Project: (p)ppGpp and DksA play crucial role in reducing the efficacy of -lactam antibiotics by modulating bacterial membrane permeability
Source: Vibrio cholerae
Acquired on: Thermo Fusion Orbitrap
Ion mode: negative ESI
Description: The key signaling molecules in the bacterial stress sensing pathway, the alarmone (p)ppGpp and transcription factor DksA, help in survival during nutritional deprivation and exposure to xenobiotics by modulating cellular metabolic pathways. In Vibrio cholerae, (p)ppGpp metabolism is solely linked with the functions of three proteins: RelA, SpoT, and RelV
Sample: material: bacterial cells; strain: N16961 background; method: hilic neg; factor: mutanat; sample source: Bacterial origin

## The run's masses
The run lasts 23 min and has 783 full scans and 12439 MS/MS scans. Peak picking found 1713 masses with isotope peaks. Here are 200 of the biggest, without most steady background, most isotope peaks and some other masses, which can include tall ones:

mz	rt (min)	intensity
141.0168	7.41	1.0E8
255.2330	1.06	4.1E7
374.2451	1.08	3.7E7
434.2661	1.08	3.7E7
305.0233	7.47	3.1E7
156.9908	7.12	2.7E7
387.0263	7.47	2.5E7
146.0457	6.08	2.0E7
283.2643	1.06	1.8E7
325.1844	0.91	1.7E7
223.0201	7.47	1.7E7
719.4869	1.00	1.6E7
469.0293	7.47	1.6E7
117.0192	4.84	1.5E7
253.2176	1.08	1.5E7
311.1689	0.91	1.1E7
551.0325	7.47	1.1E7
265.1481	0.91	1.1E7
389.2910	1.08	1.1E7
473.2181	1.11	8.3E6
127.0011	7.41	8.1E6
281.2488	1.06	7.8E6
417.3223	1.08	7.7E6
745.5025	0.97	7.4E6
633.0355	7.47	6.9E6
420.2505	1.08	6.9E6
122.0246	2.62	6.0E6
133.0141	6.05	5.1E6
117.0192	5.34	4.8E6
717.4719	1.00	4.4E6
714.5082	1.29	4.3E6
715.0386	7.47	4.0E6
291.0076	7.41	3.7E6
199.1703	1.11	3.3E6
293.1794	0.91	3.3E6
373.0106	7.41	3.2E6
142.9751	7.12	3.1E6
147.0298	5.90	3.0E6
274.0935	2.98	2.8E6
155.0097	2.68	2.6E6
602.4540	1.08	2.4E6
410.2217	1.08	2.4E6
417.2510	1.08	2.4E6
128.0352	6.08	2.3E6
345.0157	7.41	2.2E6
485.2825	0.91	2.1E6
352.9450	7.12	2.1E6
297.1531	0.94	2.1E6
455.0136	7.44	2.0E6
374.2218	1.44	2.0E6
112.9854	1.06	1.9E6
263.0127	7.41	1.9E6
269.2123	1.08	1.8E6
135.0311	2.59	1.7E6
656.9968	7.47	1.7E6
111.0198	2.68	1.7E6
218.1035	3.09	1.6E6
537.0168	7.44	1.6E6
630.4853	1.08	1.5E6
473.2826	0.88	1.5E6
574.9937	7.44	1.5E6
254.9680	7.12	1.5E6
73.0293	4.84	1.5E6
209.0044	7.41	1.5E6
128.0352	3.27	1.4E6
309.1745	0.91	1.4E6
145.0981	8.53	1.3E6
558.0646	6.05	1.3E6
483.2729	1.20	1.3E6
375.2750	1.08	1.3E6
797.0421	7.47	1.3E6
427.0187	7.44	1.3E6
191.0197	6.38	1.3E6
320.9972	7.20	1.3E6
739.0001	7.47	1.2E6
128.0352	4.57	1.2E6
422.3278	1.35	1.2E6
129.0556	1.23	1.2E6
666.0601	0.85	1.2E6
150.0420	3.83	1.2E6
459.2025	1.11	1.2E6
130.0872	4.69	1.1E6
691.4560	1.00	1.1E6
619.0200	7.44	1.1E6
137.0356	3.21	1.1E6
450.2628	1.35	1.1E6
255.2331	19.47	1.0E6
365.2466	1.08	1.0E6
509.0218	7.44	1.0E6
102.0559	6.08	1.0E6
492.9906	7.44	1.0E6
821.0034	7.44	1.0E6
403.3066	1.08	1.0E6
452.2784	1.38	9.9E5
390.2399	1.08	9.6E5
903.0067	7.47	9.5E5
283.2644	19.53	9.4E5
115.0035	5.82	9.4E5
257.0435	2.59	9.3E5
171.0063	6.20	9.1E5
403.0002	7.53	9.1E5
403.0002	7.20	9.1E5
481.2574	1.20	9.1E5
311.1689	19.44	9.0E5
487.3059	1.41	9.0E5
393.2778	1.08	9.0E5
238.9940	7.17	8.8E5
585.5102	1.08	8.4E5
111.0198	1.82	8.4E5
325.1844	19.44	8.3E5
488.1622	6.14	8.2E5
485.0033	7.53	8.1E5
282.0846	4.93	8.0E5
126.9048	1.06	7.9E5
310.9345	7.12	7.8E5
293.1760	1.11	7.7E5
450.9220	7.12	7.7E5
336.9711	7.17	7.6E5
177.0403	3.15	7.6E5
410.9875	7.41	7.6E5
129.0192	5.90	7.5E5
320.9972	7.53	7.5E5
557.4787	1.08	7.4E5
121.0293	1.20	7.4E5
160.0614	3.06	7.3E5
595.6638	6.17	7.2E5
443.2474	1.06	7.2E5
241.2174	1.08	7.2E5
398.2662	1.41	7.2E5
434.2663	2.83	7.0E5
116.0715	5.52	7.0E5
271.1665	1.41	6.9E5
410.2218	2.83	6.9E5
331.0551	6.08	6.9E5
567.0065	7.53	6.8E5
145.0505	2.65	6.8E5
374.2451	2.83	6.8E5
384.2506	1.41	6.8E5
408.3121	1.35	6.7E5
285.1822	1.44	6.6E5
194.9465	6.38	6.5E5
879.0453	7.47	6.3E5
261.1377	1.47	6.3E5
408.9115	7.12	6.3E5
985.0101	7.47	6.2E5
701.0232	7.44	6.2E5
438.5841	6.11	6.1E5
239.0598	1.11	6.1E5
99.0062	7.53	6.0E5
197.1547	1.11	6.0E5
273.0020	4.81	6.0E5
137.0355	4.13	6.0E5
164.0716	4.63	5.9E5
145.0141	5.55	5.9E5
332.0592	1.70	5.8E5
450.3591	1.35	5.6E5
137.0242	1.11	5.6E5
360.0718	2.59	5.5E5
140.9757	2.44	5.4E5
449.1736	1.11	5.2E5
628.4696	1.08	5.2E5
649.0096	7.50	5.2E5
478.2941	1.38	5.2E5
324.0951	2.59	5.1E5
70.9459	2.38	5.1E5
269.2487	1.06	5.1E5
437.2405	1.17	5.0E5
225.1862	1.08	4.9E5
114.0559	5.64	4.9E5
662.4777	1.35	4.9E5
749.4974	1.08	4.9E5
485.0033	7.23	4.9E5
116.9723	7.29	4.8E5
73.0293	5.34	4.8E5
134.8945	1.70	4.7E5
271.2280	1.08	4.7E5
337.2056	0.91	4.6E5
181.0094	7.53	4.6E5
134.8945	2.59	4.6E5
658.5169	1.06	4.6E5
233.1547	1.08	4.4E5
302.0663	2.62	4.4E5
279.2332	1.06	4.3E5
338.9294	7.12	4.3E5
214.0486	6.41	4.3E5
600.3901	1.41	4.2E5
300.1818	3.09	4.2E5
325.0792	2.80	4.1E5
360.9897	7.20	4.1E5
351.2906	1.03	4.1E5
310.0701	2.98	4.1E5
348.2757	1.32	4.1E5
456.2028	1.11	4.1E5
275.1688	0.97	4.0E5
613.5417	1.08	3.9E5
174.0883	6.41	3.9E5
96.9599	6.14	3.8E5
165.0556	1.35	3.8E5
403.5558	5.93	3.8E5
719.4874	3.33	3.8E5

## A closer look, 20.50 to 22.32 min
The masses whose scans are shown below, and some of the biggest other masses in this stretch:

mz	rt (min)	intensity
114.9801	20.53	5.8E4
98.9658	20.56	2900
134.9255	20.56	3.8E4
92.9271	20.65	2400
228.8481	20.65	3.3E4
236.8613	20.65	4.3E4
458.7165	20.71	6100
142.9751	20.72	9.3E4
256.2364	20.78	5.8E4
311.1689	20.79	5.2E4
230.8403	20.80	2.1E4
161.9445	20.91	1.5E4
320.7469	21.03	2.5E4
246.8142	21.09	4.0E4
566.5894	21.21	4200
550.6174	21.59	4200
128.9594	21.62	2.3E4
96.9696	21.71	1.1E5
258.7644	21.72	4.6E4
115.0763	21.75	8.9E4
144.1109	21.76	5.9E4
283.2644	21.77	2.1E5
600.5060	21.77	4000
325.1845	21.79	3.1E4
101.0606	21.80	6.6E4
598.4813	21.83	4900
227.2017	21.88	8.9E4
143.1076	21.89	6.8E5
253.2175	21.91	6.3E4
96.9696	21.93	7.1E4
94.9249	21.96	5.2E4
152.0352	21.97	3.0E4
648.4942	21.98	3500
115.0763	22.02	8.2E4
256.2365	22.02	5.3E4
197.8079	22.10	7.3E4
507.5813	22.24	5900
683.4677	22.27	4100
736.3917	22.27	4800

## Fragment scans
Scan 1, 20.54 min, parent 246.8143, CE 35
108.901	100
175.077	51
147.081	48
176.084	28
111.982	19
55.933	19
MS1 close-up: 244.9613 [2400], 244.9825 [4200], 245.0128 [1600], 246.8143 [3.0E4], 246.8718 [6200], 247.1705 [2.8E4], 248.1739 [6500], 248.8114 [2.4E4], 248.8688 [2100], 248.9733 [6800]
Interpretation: Likely inorganic or metal-containing ion. This scan alone may not settle the call. Estimated probability 0.78. The spectrum may be mixed.

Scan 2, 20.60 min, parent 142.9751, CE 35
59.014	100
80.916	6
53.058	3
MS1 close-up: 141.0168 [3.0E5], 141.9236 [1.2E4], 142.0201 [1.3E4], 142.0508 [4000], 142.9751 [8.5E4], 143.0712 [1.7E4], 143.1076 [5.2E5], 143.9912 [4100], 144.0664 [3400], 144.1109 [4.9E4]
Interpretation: Ion formula probably C2H4ClO5-. Another ion of the same compound would help confirm this. Estimated probability 0.77. The spectrum may be mixed.

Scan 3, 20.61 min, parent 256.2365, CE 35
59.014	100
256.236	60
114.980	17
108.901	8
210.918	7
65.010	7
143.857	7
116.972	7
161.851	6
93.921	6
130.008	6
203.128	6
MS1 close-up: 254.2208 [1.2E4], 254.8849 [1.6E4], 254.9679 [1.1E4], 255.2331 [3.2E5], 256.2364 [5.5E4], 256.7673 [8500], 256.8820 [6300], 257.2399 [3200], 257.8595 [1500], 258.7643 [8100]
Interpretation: Likely formula C16H32O2 ([M-H]-, ion C16H31O2-). The selected precursor is its M+1 isotope peak. Estimated probability 0.74.

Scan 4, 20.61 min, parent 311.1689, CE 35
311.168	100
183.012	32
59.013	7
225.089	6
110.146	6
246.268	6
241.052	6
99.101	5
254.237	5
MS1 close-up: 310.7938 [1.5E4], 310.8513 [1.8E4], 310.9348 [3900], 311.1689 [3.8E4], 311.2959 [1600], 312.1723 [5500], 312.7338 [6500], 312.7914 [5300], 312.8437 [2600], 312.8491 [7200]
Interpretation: Likely formula C17H28O3S ([M-H]-, ion C17H27O3S-). Estimated probability 0.89. Class: Benzene and substituted derivatives. This scan alone may not settle the call. The spectrum may be mixed.
Structure candidates for C17H28O3S [M-H]-, most likely first:
  4-undecan-3-ylbenzenesulfonic acid, CCCCCCCCC(CC)c1ccc(S(=O)(=O)O)cc1 (0.05)
  C11-LAS, CCCCCCC(CCCC)c1ccc(S(=O)(=O)O)cc1 (0.05)
  4-undecan-4-ylbenzenesulfonic acid, CCCCCCCC(CCC)c1ccc(S(=O)(=O)O)cc1 (in silico) (0.03)
  4-undecylbenzenesulfonic acid, CCCCCCCCCCCc1ccc(S(=O)(=O)O)cc1 (0.03)
  none of these (0.84)
Annotated peaks:
  59.013 = C2H3O2-
  183.012 = C8H7O3S-
  311.168 = precursor

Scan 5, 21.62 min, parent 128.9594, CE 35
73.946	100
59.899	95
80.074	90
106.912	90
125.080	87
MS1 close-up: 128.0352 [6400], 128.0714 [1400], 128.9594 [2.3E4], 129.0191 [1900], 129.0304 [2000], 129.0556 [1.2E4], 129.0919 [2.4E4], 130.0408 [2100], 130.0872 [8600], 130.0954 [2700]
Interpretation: Likely inorganic or metal-containing ion. Estimated probability 0.65. The spectrum may be mixed.

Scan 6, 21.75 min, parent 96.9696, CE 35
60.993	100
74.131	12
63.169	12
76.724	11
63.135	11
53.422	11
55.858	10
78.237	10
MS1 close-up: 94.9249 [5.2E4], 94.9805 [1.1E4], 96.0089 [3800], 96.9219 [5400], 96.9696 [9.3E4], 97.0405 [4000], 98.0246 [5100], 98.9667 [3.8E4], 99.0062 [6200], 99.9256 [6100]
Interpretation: Ion formula probably CH2ClO3-. This scan alone may not settle the call. Estimated probability 0.88.
Structure candidates, most likely first:
  Carbonic acid, O=C(O)O as [M+Cl]- (0.20)
  chloromethanetriol, OC(O)(O)Cl as [M-H]- (0.05)
  none of these (0.75)
Annotated peaks:
  60.993 = CHO3- (loss of HCl)

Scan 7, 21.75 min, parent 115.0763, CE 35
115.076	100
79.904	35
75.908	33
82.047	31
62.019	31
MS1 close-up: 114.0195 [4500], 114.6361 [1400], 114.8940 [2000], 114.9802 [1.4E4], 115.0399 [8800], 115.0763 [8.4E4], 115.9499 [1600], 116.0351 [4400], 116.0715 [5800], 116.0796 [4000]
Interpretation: Ion formula probably C6H11O2-. This scan alone may not settle the call. Some main peaks are unassigned, so the spectrum may be mixed.

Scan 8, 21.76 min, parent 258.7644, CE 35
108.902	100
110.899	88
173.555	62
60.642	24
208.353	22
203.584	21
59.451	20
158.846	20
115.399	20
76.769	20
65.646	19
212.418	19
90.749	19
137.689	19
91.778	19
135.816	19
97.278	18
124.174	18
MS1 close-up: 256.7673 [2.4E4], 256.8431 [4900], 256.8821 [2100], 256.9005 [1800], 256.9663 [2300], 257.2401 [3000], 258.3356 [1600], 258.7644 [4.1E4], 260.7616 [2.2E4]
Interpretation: Likely inorganic or metal-containing ion. This scan alone may not settle the call. Estimated probability 0.78.

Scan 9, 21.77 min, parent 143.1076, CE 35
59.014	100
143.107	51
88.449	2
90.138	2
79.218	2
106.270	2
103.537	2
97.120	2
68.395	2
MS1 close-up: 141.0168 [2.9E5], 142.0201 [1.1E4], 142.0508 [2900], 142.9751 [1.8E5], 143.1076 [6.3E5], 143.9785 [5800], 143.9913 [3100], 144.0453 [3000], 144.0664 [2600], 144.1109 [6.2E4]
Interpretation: Likely formula C8H16O2 ([M-H]-, ion C8H15O2-). This scan alone may not settle the call. Estimated probability 0.73.
Structure candidates for C8H16O2 [M-H]-, most likely first:
  Hexyl acetate, CCCCCCOC(C)=O (0.22)
  none of these (0.78)
Annotated peaks:
  59.014 = C2H3O2- (loss of C6H12)
  143.107 = precursor

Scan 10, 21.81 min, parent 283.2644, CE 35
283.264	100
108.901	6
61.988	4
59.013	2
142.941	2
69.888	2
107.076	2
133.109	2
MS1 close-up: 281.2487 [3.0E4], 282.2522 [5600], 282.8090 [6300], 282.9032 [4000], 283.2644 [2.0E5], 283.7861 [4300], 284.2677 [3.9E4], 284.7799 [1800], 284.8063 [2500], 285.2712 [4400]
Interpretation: Ion formula probably C18H35O2-.

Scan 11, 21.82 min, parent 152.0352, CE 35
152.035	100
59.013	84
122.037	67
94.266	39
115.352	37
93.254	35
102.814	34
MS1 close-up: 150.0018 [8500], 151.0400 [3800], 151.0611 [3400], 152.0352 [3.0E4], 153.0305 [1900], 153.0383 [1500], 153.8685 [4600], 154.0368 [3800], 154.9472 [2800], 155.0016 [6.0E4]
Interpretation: Likely formula C7H7NO3 ([M-H]-, ion C7H6NO3-).

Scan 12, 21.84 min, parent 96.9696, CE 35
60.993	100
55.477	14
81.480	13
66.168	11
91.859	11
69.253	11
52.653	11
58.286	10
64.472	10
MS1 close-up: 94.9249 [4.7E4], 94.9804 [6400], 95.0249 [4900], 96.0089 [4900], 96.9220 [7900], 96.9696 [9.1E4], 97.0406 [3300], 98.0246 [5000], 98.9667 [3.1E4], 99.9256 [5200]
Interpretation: Ion formula probably CH2ClO3-. This scan alone may not settle the call. Estimated probability 0.88.
Structure candidates, most likely first:
  Carbonic acid, O=C(O)O as [M+Cl]- (0.20)
  chloromethanetriol, OC(O)(O)Cl as [M-H]- (0.05)
  none of these (0.75)
Annotated peaks:
  60.993 = CHO3- (loss of HCl)

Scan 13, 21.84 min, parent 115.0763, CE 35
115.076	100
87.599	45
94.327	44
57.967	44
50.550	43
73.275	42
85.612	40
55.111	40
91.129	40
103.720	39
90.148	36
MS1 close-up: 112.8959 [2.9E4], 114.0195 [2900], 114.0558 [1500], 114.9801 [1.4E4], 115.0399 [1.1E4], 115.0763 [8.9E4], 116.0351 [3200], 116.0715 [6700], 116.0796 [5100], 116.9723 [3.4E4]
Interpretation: Ion formula probably C6H11O2-. This scan alone may not settle the call. Some main peaks are unassigned, so the spectrum may be mixed.

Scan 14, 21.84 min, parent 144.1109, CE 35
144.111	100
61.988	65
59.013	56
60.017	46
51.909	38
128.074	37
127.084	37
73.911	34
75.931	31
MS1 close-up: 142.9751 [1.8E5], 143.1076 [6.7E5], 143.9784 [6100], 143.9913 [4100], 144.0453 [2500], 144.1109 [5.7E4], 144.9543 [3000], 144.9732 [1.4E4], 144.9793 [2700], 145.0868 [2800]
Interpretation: Ion formula probably C8H15O2-. The selected precursor is its M+1 isotope peak.

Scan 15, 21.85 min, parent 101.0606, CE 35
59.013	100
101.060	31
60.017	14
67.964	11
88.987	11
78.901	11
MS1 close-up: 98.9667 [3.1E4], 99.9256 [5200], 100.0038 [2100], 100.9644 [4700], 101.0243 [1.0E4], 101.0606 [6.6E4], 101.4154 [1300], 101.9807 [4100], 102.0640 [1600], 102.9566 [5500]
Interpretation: Likely formula C5H10O2 ([M-H]-, ion C5H9O2-). This scan alone may not settle the call. Estimated probability 0.76.
Annotated peaks:
  59.013 = C2H3O2- (loss of C3H6)
  101.060 = precursor

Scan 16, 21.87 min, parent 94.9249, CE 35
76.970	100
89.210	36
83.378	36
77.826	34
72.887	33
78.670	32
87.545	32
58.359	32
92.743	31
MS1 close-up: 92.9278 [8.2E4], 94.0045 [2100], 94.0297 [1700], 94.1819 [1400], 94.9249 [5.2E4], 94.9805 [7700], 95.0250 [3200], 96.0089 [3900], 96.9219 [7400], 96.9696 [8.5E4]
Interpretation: Likely inorganic or metal-containing ion. This scan alone may not settle the call. Estimated probability 0.78.

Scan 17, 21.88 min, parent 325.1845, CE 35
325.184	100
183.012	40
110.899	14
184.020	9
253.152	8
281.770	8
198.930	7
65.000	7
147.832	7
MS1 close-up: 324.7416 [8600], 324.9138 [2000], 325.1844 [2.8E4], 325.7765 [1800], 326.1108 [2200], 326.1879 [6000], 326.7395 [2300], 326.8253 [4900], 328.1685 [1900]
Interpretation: Tentatively Dodecylbenzenesulfonic acid, CCCCCCCCCCCCc1ccc(S(=O)(=O)O)cc1 or a related isomer (C18H30O3S, [M-H]-).

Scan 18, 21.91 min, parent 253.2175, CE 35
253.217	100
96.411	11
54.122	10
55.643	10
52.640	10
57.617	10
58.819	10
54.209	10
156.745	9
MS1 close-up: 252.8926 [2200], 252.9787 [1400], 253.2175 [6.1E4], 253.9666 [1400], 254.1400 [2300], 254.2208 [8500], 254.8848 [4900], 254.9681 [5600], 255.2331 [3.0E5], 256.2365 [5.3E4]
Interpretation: Ion formula probably C16H29O2-. This scan alone may not settle the call.

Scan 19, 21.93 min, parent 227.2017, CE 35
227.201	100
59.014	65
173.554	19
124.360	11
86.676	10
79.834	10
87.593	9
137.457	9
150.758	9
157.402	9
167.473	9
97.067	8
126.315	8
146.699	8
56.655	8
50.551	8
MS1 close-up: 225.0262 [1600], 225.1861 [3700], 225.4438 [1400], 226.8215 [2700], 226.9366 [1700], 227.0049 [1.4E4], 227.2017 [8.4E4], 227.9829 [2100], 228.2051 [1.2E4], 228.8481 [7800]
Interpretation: The ion is C14H27O2-. This scan alone may not settle the call.

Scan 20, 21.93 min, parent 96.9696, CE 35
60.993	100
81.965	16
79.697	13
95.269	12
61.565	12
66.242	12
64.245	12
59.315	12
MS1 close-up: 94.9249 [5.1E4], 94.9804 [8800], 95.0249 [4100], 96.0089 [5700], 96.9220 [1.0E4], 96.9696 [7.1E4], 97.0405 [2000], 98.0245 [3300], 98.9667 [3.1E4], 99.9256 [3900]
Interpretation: Ion formula probably CH2ClO3-. This scan alone may not settle the call. Estimated probability 0.77.
Structure candidates, most likely first:
  Carbonic acid, O=C(O)O as [M+Cl]- (0.20)
  chloromethanetriol, OC(O)(O)Cl as [M-H]- (0.06)
  none of these (0.74)
Annotated peaks:
  60.993 = CHO3- (loss of HCl)

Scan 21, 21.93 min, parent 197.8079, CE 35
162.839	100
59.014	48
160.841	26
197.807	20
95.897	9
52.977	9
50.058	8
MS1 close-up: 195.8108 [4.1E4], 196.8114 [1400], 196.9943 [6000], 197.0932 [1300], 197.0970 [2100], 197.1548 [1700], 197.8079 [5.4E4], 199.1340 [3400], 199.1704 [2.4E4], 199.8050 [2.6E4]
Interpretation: Likely inorganic or metal-containing ion. Estimated probability 0.80.

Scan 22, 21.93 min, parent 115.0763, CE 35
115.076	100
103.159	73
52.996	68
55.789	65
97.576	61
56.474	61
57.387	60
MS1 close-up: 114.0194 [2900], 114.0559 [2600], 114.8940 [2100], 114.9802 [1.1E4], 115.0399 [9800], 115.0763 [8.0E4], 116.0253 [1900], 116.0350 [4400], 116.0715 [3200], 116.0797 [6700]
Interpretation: Ion formula probably C6H11O2-. This scan alone may not settle the call. Some main peaks are unassigned, so the spectrum may be mixed.

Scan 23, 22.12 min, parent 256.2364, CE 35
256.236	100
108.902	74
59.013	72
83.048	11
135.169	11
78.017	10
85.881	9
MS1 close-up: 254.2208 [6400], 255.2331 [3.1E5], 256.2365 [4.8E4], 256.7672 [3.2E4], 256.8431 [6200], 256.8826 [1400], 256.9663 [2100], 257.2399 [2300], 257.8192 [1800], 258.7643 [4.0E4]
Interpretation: The ion is C16H31O2-. The selected precursor is its M+1 isotope peak.

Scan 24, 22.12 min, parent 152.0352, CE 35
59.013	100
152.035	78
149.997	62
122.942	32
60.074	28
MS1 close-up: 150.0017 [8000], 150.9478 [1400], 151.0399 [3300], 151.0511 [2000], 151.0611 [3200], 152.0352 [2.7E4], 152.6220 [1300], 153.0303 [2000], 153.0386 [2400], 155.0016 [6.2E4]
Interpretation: Ion formula probably C7H6NO3-.

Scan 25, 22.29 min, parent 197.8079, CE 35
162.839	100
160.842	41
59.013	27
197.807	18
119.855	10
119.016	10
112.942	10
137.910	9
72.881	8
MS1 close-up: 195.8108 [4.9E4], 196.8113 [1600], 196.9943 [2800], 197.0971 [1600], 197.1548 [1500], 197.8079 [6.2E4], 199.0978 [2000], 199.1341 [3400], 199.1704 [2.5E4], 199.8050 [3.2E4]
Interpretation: Likely inorganic or metal-containing ion. Estimated probability 0.80.

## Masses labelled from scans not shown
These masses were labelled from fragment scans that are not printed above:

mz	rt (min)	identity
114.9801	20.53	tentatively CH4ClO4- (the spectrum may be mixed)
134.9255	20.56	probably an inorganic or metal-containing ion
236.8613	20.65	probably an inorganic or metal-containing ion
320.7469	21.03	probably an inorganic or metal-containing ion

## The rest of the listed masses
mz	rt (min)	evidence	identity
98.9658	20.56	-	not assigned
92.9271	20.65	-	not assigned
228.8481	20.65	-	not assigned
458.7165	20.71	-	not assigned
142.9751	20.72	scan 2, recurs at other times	tentatively C2H4ClO5- (the spectrum may be mixed) (perhaps background, or a peak's tail)
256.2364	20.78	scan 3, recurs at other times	perhaps an isotope peak of C16H31O2- (perhaps background, or a peak's tail)
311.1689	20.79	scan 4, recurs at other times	probably C17H28O3S [M-H]- (the spectrum may be mixed) (perhaps background, or a peak's tail)
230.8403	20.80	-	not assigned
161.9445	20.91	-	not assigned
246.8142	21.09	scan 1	probably an inorganic or metal-containing ion
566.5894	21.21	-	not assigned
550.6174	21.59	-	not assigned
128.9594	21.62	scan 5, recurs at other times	probably an inorganic or metal-containing ion (perhaps background, or a peak's tail)
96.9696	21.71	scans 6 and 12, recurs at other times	tentatively CH2ClO3- (perhaps background, or a peak's tail)
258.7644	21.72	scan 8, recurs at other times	probably an inorganic or metal-containing ion (perhaps background, or a peak's tail)
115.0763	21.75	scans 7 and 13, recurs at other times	tentatively C6H11O2- (the spectrum may be mixed) (perhaps background, or a peak's tail)
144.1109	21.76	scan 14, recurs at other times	perhaps an isotope peak of C8H15O2- (perhaps background, or a peak's tail)
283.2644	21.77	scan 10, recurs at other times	tentatively C18H35O2- (perhaps background, or a peak's tail)
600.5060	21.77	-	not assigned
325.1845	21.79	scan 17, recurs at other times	tentatively Dodecylbenzenesulfonic acid or an isomer, C18H30O3S [M-H]-, usually a lab contaminant (perhaps background, or a peak's tail)
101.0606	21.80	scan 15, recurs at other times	probably C5H10O2 [M-H]- (perhaps background, or a peak's tail)
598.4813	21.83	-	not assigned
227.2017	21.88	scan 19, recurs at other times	probably C14H27O2- (perhaps background, or a peak's tail)
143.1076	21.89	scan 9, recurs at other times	probably C8H16O2 [M-H]- (perhaps background, or a peak's tail)
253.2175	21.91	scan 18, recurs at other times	tentatively C16H29O2- (perhaps background, or a peak's tail)
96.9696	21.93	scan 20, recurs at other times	tentatively CH2ClO3- (perhaps background, or a peak's tail)
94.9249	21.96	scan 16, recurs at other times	probably an inorganic or metal-containing ion (perhaps background, or a peak's tail)
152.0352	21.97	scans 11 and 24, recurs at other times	probably C7H7NO3 [M-H]- (perhaps background, or a peak's tail)
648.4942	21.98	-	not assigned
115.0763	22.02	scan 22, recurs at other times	tentatively C6H11O2- (the spectrum may be mixed) (perhaps background, or a peak's tail)
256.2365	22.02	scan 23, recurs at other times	perhaps an isotope peak of C16H31O2- (perhaps background, or a peak's tail)
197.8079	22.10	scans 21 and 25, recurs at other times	probably an inorganic or metal-containing ion (perhaps background, or a peak's tail)
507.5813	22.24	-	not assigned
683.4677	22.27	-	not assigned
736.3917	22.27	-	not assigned